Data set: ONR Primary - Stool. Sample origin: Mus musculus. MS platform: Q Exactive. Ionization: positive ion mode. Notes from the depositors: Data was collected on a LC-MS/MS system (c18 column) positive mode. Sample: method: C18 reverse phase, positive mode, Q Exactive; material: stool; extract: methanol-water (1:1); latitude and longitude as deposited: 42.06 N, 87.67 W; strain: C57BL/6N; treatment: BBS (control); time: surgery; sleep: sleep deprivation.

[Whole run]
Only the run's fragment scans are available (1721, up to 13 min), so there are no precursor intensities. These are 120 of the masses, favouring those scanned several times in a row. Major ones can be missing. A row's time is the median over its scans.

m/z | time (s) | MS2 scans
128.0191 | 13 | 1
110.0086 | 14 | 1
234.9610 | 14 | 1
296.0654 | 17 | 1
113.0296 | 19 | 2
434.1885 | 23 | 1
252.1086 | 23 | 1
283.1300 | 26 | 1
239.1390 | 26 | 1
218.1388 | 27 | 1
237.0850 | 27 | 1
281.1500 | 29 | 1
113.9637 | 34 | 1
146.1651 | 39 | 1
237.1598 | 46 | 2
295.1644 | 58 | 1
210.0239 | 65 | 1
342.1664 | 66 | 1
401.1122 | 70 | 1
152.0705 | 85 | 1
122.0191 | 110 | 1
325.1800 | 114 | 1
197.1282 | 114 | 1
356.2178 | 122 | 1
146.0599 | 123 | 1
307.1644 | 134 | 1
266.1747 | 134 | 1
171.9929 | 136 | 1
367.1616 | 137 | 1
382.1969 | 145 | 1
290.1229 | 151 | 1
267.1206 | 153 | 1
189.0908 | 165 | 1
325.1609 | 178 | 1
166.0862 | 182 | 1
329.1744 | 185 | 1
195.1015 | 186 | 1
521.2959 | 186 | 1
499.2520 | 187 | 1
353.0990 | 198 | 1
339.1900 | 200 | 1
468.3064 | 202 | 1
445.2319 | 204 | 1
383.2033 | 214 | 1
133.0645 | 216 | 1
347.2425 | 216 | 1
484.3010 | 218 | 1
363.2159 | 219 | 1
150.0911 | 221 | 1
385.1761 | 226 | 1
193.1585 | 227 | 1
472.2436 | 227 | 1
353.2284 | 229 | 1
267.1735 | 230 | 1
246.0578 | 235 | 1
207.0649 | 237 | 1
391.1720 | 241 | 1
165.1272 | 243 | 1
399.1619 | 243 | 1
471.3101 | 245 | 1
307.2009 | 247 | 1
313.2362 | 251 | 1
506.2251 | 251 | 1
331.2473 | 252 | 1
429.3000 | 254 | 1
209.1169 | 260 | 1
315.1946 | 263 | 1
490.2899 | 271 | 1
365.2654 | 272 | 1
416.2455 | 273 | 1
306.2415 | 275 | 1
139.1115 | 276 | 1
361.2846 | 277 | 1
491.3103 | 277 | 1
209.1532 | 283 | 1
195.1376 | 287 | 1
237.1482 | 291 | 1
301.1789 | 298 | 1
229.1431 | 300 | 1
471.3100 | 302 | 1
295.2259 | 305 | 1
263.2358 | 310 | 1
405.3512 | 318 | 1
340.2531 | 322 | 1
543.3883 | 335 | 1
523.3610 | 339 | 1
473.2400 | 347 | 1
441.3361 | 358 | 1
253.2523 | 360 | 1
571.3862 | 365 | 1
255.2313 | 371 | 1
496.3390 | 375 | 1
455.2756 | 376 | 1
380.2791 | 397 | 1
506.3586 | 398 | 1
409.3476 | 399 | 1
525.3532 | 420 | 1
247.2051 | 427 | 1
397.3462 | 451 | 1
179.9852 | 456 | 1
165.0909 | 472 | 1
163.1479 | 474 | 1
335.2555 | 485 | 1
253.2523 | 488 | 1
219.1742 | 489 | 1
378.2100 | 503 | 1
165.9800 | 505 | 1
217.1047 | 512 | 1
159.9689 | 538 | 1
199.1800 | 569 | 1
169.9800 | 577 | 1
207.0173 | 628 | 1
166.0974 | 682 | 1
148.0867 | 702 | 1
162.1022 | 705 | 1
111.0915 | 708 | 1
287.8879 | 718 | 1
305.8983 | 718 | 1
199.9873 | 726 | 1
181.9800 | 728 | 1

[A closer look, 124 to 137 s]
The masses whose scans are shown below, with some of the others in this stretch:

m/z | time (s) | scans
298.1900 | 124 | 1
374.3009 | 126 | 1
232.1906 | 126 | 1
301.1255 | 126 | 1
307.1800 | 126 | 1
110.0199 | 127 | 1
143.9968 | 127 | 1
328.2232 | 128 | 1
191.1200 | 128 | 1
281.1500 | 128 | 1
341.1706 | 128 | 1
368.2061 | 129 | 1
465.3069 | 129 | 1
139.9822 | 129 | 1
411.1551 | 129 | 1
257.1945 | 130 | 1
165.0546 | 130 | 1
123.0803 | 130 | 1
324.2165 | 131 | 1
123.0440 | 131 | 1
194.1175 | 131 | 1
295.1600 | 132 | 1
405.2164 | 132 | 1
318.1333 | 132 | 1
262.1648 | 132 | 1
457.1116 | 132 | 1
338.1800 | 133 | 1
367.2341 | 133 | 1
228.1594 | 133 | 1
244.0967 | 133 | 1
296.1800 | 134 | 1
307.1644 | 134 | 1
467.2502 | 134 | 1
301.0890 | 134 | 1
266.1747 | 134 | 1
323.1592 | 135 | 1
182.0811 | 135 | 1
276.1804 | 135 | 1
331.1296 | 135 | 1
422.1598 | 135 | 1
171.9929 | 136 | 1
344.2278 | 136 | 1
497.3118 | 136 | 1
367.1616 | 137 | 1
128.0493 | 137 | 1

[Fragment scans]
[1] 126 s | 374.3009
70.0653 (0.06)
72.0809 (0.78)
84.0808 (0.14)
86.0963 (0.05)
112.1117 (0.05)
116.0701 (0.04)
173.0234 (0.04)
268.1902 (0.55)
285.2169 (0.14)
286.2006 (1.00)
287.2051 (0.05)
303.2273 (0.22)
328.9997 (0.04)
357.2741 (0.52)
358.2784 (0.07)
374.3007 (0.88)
Ion C19H40N3O4+, likely [M+H]+ of C19H39N3O4; structure open. (p = 0.80).
Candidates for C19H39N3O4 [M+H]+, with the chance of each: NCCCCNCCCNC(=O)CCCCCCCC(=O)OCCCO (in silico): 0.09; NCCCCNCCCNC(=O)CC(O)CCCCCCCCC(=O)O (in silico): 0.04; other: 0.87
Fragment ions: 374.3007: precursor; 357.2741: C19H37N2O4+ (NH3 lost); 303.2273: C15H31N2O4+ (C4H9N lost); 286.2006: C15H28NO4+ (C4H12N2 lost); 285.2169: C15H29N2O3+ (C4H11NO lost); 112.1117: C7H14N+; 86.0963: C5H12N+; 84.0808: C5H10N+; 72.0809: C4H10N+; 70.0653: C4H8N+

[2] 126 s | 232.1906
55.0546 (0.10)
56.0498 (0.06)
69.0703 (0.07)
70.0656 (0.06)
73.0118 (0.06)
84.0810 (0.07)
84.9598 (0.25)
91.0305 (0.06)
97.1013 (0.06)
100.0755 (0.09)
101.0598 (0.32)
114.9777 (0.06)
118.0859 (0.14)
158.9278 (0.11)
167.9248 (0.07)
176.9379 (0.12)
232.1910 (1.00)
Ion formula probably C12H26NO3+. (p = 0.58).
Fragment ions: 232.1910: precursor; 118.0859: C5H12NO2+ (C7H14O lost); 101.0598: C5H9O2+ (C7H17NO lost); 100.0755: C5H10NO+ (C7H16O2 lost); 97.1013: C7H13+ (C5H13NO3 lost); 84.0810: C5H10N+ (C7H16O3 lost); 70.0656: C4H8N+ (C8H18O3 lost); 69.0703: C5H9+ (C7H17NO3 lost); 56.0498: C3H6N+ (C9H20O3 lost); 55.0546: C4H7+ (C8H19NO3 lost)

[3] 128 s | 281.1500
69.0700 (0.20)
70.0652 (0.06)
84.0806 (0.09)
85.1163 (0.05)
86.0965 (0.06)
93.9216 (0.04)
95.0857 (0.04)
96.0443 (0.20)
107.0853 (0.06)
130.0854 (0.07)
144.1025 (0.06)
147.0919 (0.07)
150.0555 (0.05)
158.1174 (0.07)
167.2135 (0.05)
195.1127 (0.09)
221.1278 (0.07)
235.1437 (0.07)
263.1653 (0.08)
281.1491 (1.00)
Ion formula probably C14H21N2O4+. A better scan would help confirm this. (p = 0.72).
Fragment ions: 281.1491: precursor; 235.1437: C13H19N2O2+ (CH2O2 lost); 221.1278: C12H17N2O2+ (C2H4O2 lost); 195.1127: C10H15N2O2+ (C4H6O2 lost); 158.1174: C8H16NO2+ (C6H5NO2 lost); 150.0555: C8H8NO2+ (C6H13NO2 lost); 147.0919: C9H11N2+ (C5H10O4 lost); 144.1025: C7H14NO2+ (C7H7NO2 lost); 130.0854: C6H12NO2+ (C8H9NO2 lost); 107.0853: C8H11+ (C6H10N2O4 lost); 96.0443: C5H6NO+ (C9H15NO3 lost); 95.0857: C7H11+ (C7H10N2O4 lost); 86.0965: C5H12N+ (C9H9NO4 lost); 84.0806: C5H10N+ (C9H11NO4 lost); 70.0652: C4H8N+; 69.0700: C5H9+

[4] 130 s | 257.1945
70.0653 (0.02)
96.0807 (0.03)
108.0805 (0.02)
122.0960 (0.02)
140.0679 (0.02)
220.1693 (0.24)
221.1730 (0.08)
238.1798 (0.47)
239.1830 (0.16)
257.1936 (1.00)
Not annotated.

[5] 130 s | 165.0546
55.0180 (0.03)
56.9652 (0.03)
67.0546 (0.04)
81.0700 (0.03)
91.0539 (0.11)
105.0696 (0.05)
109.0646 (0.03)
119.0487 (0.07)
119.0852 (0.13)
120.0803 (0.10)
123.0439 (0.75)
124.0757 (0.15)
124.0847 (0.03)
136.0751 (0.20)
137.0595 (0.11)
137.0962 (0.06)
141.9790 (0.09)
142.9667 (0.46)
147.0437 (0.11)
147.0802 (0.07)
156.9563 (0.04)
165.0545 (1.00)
Precursor loses H2O to 147.0437, CO to 137.0595, C2H2O to 123.0439, C2H2O3 to 91.0539. Fragments with one fitting formula: 123.0439 C7H7O2+, 105.0696 C8H9+, 91.0539 C7H7+, 67.0546 C5H7+.

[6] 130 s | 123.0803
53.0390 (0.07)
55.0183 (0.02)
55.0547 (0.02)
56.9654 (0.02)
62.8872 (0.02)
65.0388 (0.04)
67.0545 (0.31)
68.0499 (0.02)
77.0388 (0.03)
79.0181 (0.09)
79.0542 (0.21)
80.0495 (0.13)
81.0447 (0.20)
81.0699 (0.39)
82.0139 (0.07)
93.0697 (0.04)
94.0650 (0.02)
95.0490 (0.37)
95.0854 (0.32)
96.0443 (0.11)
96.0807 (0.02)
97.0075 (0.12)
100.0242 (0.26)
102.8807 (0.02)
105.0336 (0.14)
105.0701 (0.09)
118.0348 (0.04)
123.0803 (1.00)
Ion C8H11O+, likely [M+H]+ of C8H10O; structure open. (p = 0.81).
Candidates for C8H10O [M+H]+, with the chance of each: 4-Ethylphenol, CCc1ccc(O)cc1: 0.06; 2-Phenylethanol, OCCc1ccccc1: 0.03; 2-Ethylphenol, CCc1ccccc1O: 0.03; other: 0.88
Fragment ions: 123.0803: precursor; 105.0701: C8H9+ (H2O lost); 95.0854: C7H11+ (CO lost); 95.0490: C6H7O+ (C2H4 lost); 93.0697: C7H9+ (CH2O lost); 81.0699: C6H9+ (C2H2O lost); 79.0542: C6H7+ (C2H4O lost); 79.0181: C5H3O+ (C3H8 lost); 77.0388: C6H5+ (C2H6O lost); 67.0545: C5H7+ (C3H4O lost); 65.0388: C5H5+ (C3H6O lost); 55.0547: C4H7+ (C4H4O lost); 55.0183: C3H3O+ (C5H8 lost); 53.0390: C4H5+ (C4H6O lost)

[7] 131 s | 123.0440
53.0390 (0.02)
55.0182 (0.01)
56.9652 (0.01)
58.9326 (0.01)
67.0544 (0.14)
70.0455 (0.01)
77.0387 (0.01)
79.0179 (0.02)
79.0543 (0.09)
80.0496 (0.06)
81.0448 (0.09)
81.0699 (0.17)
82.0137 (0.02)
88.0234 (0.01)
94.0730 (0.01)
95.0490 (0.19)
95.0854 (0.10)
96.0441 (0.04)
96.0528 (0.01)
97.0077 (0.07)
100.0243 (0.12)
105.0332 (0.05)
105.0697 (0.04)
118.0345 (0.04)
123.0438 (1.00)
Ion C7H7O2+, likely [M+H]+ of C7H6O2; structure open.

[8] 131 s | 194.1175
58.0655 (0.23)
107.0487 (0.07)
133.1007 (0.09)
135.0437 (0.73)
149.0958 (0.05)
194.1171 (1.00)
Tentatively (4-carboxyphenyl)methyl-trimethylazanium, C[N+](C)(C)Cc1ccc(C(=O)O)cc1 or a related isomer (C11H16NO2, [M]+). (p = 0.52).
Candidates for C11H16NO2 [M]+, with the chance of each: (4-carboxyphenyl)methyl-trimethylazanium, C[N+](C)(C)Cc1ccc(C(=O)O)cc1: 0.49; (3-carboxyphenyl)methyl-trimethylazanium, C[N+](C)(C)Cc1cccc(C(=O)O)c1: 0.06; other: 0.45
Fragment ions: 194.1171: precursor; 149.0958: C10H13O+ (CH3NO lost); 135.0437: C8H7O2+ (C3H9N lost); 133.1007: C10H13+ (CH3NO2 lost); 107.0487: C7H7O+ (C4H9NO lost); 58.0655: C3H8N+ (C8H8O2 lost)

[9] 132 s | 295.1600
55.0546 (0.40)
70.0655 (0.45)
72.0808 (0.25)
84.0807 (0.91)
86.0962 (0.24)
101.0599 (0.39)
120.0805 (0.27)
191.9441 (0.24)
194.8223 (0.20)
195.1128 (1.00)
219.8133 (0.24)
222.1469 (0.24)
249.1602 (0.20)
Fragments with one fitting formula: 120.0805 C8H10N+, 86.0962 C5H12N+, 84.0807 C5H10N+, 72.0808 C4H10N+, 70.0655 C4H8N+, 55.0546 C4H7+.

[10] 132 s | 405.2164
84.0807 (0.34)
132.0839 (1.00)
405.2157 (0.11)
Fragments with one fitting formula: 84.0807 C5H10N+. Candidate ion formulas, none certain: C17H33N4O5S+, score 0.20.

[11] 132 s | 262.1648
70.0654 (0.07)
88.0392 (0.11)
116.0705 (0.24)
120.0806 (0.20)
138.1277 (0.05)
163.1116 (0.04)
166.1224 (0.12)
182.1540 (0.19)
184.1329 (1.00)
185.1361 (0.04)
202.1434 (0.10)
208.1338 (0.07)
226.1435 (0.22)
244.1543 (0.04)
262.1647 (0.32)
Composition C12H24NO5+; not identified further. (p = 1.00).
Fragment ions: 262.1647: precursor; 244.1543: C12H22NO4+ (H2O lost); 226.1435: C12H20NO3+ (2 H2O lost); 208.1338: C12H18NO2+ (3 H2O lost); 202.1434: C10H20NO3+ (C2H4O2 lost); 184.1329: C10H18NO2+ (C2H6O3 lost); 182.1540: C11H20NO+ (CH4O4 lost); 166.1224: C10H16NO+; 138.1277: C9H16N+ (C3H8O5 lost); 120.0806: C8H10N+; 116.0705: C5H10NO2+ (C7H14O3 lost); 88.0392: C3H6NO2+ (C9H18O3 lost); 70.0654: C4H8N+ (C8H16O5 lost)

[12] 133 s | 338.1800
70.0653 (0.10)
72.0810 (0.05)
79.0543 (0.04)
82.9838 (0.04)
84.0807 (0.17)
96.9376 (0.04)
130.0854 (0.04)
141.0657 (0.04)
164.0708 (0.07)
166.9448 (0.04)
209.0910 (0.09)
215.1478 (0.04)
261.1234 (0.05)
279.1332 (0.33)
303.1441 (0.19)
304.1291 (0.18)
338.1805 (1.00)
Precursor loses H2O + NH3 to 303.1441. Fragments with one fitting formula: 141.0657 C6H9N2O2+, 84.0807 C5H10N+, 79.0543 C6H7+, 72.0810 C4H10N+, 70.0653 C4H8N+.

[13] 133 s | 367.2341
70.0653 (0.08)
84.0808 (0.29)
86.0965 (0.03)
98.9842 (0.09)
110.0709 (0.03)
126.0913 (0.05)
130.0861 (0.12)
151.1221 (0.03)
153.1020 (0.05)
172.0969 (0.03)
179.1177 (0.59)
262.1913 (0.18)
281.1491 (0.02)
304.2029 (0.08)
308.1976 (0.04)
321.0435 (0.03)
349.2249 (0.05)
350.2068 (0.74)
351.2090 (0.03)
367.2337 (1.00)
Ion C18H31N4O4+, likely [M+H]+ of C18H30N4O4; structure open. (p = 0.77).
Fragment ions: 367.2337: precursor; 350.2068: C18H28N3O4+ (NH3 lost); 304.2029: C17H26N3O2+ (CH5NO2 lost); 262.1913: C15H24N3O+ (C3H7NO3 lost); 179.1177: C10H15N2O+ (C8H16N2O3 lost); 153.1020: C8H13N2O+; 130.0861: C6H12NO2+; 126.0913: C7H12NO+; 110.0709: C5H8N3+; 86.0965: C5H12N+; 84.0808: C5H10N+; 70.0653: C4H8N+

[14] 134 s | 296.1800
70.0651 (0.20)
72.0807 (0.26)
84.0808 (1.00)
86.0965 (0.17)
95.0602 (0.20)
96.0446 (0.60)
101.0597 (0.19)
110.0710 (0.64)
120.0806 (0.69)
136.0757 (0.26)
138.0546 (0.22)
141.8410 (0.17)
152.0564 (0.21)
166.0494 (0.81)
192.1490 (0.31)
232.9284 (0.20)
Fragments with one fitting formula: 136.0757 C8H10NO+, 120.0806 C8H10N+, 110.0710 C5H8N3+, 101.0597 C5H9O2+, 96.0446 C5H6NO+, 95.0602 C5H7N2+, 86.0965 C5H12N+, 84.0808 C5H10N+, 72.0807 C4H10N+, 70.0651 C4H8N+.

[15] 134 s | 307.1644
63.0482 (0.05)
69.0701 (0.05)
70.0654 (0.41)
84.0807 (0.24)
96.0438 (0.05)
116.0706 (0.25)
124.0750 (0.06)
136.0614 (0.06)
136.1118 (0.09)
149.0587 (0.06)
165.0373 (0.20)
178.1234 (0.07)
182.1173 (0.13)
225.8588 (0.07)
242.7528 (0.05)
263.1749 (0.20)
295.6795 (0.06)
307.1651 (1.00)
[M+H]+ of C16H22N2O4; best candidate, uncertain: COc1cc(C=CC(=O)NCCCCNC(C)=O)ccc1O. A better scan would help confirm this. (p = 0.56).
Candidates for C16H22N2O4 [M+H]+, with the chance of each: COc1cc(C=CC(=O)NCCCCNC(C)=O)ccc1O: 0.56; other: 0.44
Fragment ions: 307.1651: precursor; 263.1749: C15H23N2O2+ (CO2 lost); 182.1173: C10H16NO2+ (C6H7NO2 lost); 149.0587: C9H9O2+ (C7H14N2O2 lost); 136.1118: C9H14N+ (C7H9NO4 lost); 124.0750: C7H10NO+ (C9H13NO3 lost); 116.0706: C5H10NO2+ (C11H13NO2 lost); 96.0438: C5H6NO+; 84.0807: C5H10N+; 70.0654: C4H8N+; 69.0701: C5H9+

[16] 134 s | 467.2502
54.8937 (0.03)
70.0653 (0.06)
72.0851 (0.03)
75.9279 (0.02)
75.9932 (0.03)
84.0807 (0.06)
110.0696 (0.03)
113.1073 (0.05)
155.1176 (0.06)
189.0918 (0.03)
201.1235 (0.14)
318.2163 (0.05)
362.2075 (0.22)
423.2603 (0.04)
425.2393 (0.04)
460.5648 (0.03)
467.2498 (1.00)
Ion formula probably C22H35N4O7+. A better scan would help confirm this. (p = 0.73).
Fragment ions: 467.2498: precursor; 425.2393: C20H33N4O6+ (C2H2O lost); 423.2603: C21H35N4O5+ (CO2 lost); 362.2075: C19H28N3O4+ (C3H7NO3 lost); 318.2163: C18H28N3O2+ (C4H7NO5 lost); 201.1235: C9H17N2O3+; 189.0918: C12H13O2+; 155.1176: C8H15N2O+; 113.1073: C6H13N2+; 84.0807: C5H10N+; 70.0653: C4H8N+

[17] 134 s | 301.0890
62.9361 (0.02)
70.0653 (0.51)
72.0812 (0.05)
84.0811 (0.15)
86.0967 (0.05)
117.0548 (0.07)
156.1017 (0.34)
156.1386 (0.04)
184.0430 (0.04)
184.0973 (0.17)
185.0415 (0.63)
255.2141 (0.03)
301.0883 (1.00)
Fragments with one fitting formula: 117.0548 C5H9O3+, 86.0967 C5H12N+, 84.0811 C5H10N+, 72.0812 C4H10N+, 70.0653 C4H8N+.

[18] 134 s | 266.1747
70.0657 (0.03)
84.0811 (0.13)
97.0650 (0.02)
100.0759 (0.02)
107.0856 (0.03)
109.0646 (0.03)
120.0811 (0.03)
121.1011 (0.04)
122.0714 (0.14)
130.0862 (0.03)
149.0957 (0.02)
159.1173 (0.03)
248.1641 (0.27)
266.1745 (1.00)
Composition C15H24NO3+; not identified further. (p = 0.99).
Fragment ions: 266.1745: precursor; 248.1641: C15H22NO2+ (H2O lost); 159.1173: C12H15+ (C3H9NO3 lost); 149.0957: C10H13O+ (C5H11NO2 lost); 130.0862: C6H12NO2+ (C9H12O lost); 121.1011: C9H13+ (C6H11NO3 lost); 120.0811: C8H10N+ (C7H14O3 lost); 109.0646: C7H9O+ (C8H15NO2 lost); 107.0856: C8H11+ (C7H13NO3 lost); 100.0759: C5H10NO+ (C10H14O2 lost); 97.0650: C6H9O+ (C9H15NO2 lost); 84.0811: C5H10N+ (C10H14O3 lost); 70.0657: C4H8N+ (C11H16O3 lost)

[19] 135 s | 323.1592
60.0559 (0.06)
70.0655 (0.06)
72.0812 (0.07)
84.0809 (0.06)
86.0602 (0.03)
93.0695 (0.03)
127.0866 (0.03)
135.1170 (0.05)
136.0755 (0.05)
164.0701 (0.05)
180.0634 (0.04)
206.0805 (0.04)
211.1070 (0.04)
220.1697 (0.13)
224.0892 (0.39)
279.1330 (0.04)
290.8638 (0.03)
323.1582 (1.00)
Ion C16H23N2O5+, likely [M+H]+ of C16H22N2O5; structure open. A better scan would help confirm this. (p = 0.79).
Fragment ions: 323.1582: precursor; 279.1330: C14H19N2O4+ (C2H4O lost); 220.1697: C14H22NO+ (C2HNO4 lost); 211.1070: C10H15N2O3+ (C6H8O2 lost); 206.0805: C11H12NO3+ (C5H11NO2 lost); 164.0701: C9H10NO2+ (C7H13NO3 lost); 136.0755: C8H10NO+ (C8H13NO4 lost); 135.1170: C10H15+ (C6H8N2O5 lost); 127.0866: C6H11N2O+ (C10H12O4 lost); 93.0695: C7H9+; 86.0602: C4H8NO+; 84.0809: C5H10N+; 72.0812: C4H10N+; 70.0655: C4H8N+

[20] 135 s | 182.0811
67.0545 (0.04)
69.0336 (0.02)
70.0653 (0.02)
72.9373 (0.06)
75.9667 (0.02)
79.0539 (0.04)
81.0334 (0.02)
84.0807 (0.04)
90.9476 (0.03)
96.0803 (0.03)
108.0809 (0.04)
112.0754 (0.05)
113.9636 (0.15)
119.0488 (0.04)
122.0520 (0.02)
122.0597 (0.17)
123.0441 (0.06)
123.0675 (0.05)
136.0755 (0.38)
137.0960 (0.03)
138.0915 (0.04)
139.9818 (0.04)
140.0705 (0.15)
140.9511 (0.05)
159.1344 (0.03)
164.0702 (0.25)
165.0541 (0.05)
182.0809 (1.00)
Composition C9H12NO3+; not identified further. (p = 1.00).
Fragment ions: 182.0809: precursor; 165.0541: C9H9O3+ (NH3 lost); 164.0702: C9H10NO2+ (H2O lost); 140.0705: C7H10NO2+ (C2H2O lost); 138.0915: C8H12NO+ (CO2 lost); 136.0755: C8H10NO+ (CH2O2 lost); 123.0675: C7H9NO+•; 123.0441: C7H7O2+ (C2H5NO lost); 122.0597: C7H8NO+ (C2H4O2 lost); 119.0488: C8H7O+ (CH5NO2 lost); 112.0754: C6H10NO+ (C3H2O2 lost); 108.0809: C7H10N+ (C2H2O3 lost); 96.0803: C6H10N+ (C3H2O3 lost); 84.0807: C5H10N+ (C4H2O3 lost); 81.0334: C5H5O+ (C4H7NO2 lost); 79.0539: C6H7+ (C3H5NO3 lost); 70.0653: C4H8N+ (C5H4O3 lost); 69.0336: C4H5O+ (C5H7NO2 lost); 67.0545: C5H7+ (C4H5NO3 lost)

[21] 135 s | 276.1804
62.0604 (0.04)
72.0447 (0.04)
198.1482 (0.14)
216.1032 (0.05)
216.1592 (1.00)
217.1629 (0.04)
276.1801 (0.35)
Ion C13H26NO5+, likely [M+H]+ of C13H25NO5; structure open. (p = 0.96).
Fragment ions: 276.1801: precursor; 216.1592: C11H22NO3+ (C2H4O2 lost); 198.1482: C11H20NO2+ (C2H6O3 lost); 72.0447: C3H6NO+

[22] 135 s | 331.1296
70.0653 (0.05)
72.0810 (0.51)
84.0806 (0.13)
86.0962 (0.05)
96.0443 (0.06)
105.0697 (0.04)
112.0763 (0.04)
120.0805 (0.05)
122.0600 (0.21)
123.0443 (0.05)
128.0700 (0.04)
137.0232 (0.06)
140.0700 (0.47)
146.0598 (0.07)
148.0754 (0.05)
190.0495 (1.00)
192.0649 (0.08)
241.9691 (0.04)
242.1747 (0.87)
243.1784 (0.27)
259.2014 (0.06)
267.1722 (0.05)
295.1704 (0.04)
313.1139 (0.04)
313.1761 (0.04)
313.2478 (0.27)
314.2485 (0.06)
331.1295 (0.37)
Fragments with one fitting formula: 123.0443 C7H7O2+, 122.0600 C7H8NO+, 96.0443 C5H6NO+, 84.0806 C5H10N+, 72.0810 C4H10N+, 70.0653 C4H8N+.

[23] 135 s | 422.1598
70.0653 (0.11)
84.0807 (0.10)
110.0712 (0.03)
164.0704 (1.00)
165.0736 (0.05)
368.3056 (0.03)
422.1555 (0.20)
Ion formula probably C24H24NO6+. This ion alone may not settle the call. (p = 0.52).
Fragment ions: 422.1555: precursor; 164.0704: C9H10NO2+; 84.0807: C5H10N+; 70.0653: C4H8N+

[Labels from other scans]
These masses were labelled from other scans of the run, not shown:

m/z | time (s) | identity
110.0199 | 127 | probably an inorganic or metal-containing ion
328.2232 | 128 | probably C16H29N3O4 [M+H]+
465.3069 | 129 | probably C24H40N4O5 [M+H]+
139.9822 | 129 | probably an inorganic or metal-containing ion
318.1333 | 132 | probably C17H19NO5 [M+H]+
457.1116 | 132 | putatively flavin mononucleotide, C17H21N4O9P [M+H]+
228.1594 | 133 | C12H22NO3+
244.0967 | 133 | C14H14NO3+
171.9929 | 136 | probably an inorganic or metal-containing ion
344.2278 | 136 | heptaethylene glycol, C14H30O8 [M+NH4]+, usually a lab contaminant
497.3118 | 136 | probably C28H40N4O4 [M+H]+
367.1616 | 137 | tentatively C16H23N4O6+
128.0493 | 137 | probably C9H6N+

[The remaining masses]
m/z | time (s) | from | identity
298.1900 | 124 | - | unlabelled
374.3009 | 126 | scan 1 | probably C19H39N3O4 [M+H]+
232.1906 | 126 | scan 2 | tentatively C12H26NO3+
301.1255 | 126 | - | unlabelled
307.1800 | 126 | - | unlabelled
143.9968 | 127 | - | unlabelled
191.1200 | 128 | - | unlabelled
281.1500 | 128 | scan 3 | tentatively C14H21N2O4+
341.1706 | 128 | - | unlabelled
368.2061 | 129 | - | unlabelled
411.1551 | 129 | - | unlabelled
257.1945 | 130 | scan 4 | unlabelled
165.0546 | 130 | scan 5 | unlabelled
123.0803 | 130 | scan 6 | probably C8H10O [M+H]+
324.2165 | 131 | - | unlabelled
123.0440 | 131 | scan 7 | probably C7H6O2 [M+H]+
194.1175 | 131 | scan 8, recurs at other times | tentatively (4-carboxyphenyl)methyl-trimethylazanium or an isomer, C11H16NO2 [M]+, usually a lab contaminant (perhaps background, or a peak's tail)
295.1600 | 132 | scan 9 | unlabelled
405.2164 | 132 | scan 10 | unlabelled
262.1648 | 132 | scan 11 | C12H24NO5+
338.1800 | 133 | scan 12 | unlabelled
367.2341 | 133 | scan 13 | probably C18H30N4O4 [M+H]+
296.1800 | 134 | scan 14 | unlabelled
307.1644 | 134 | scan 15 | tentatively COc1cc(C=CC(=O)NCCCCNC(C)=O)ccc1O, C16H22N2O4 [M+H]+
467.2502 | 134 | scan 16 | tentatively C22H35N4O7+
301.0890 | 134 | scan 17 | unlabelled
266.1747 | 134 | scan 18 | C15H24NO3+
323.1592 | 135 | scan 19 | probably C16H22N2O5 [M+H]+
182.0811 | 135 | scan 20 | C9H12NO3+
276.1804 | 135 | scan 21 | probably C13H25NO5 [M+H]+
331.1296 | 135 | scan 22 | unlabelled
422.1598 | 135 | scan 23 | tentatively C24H24NO6+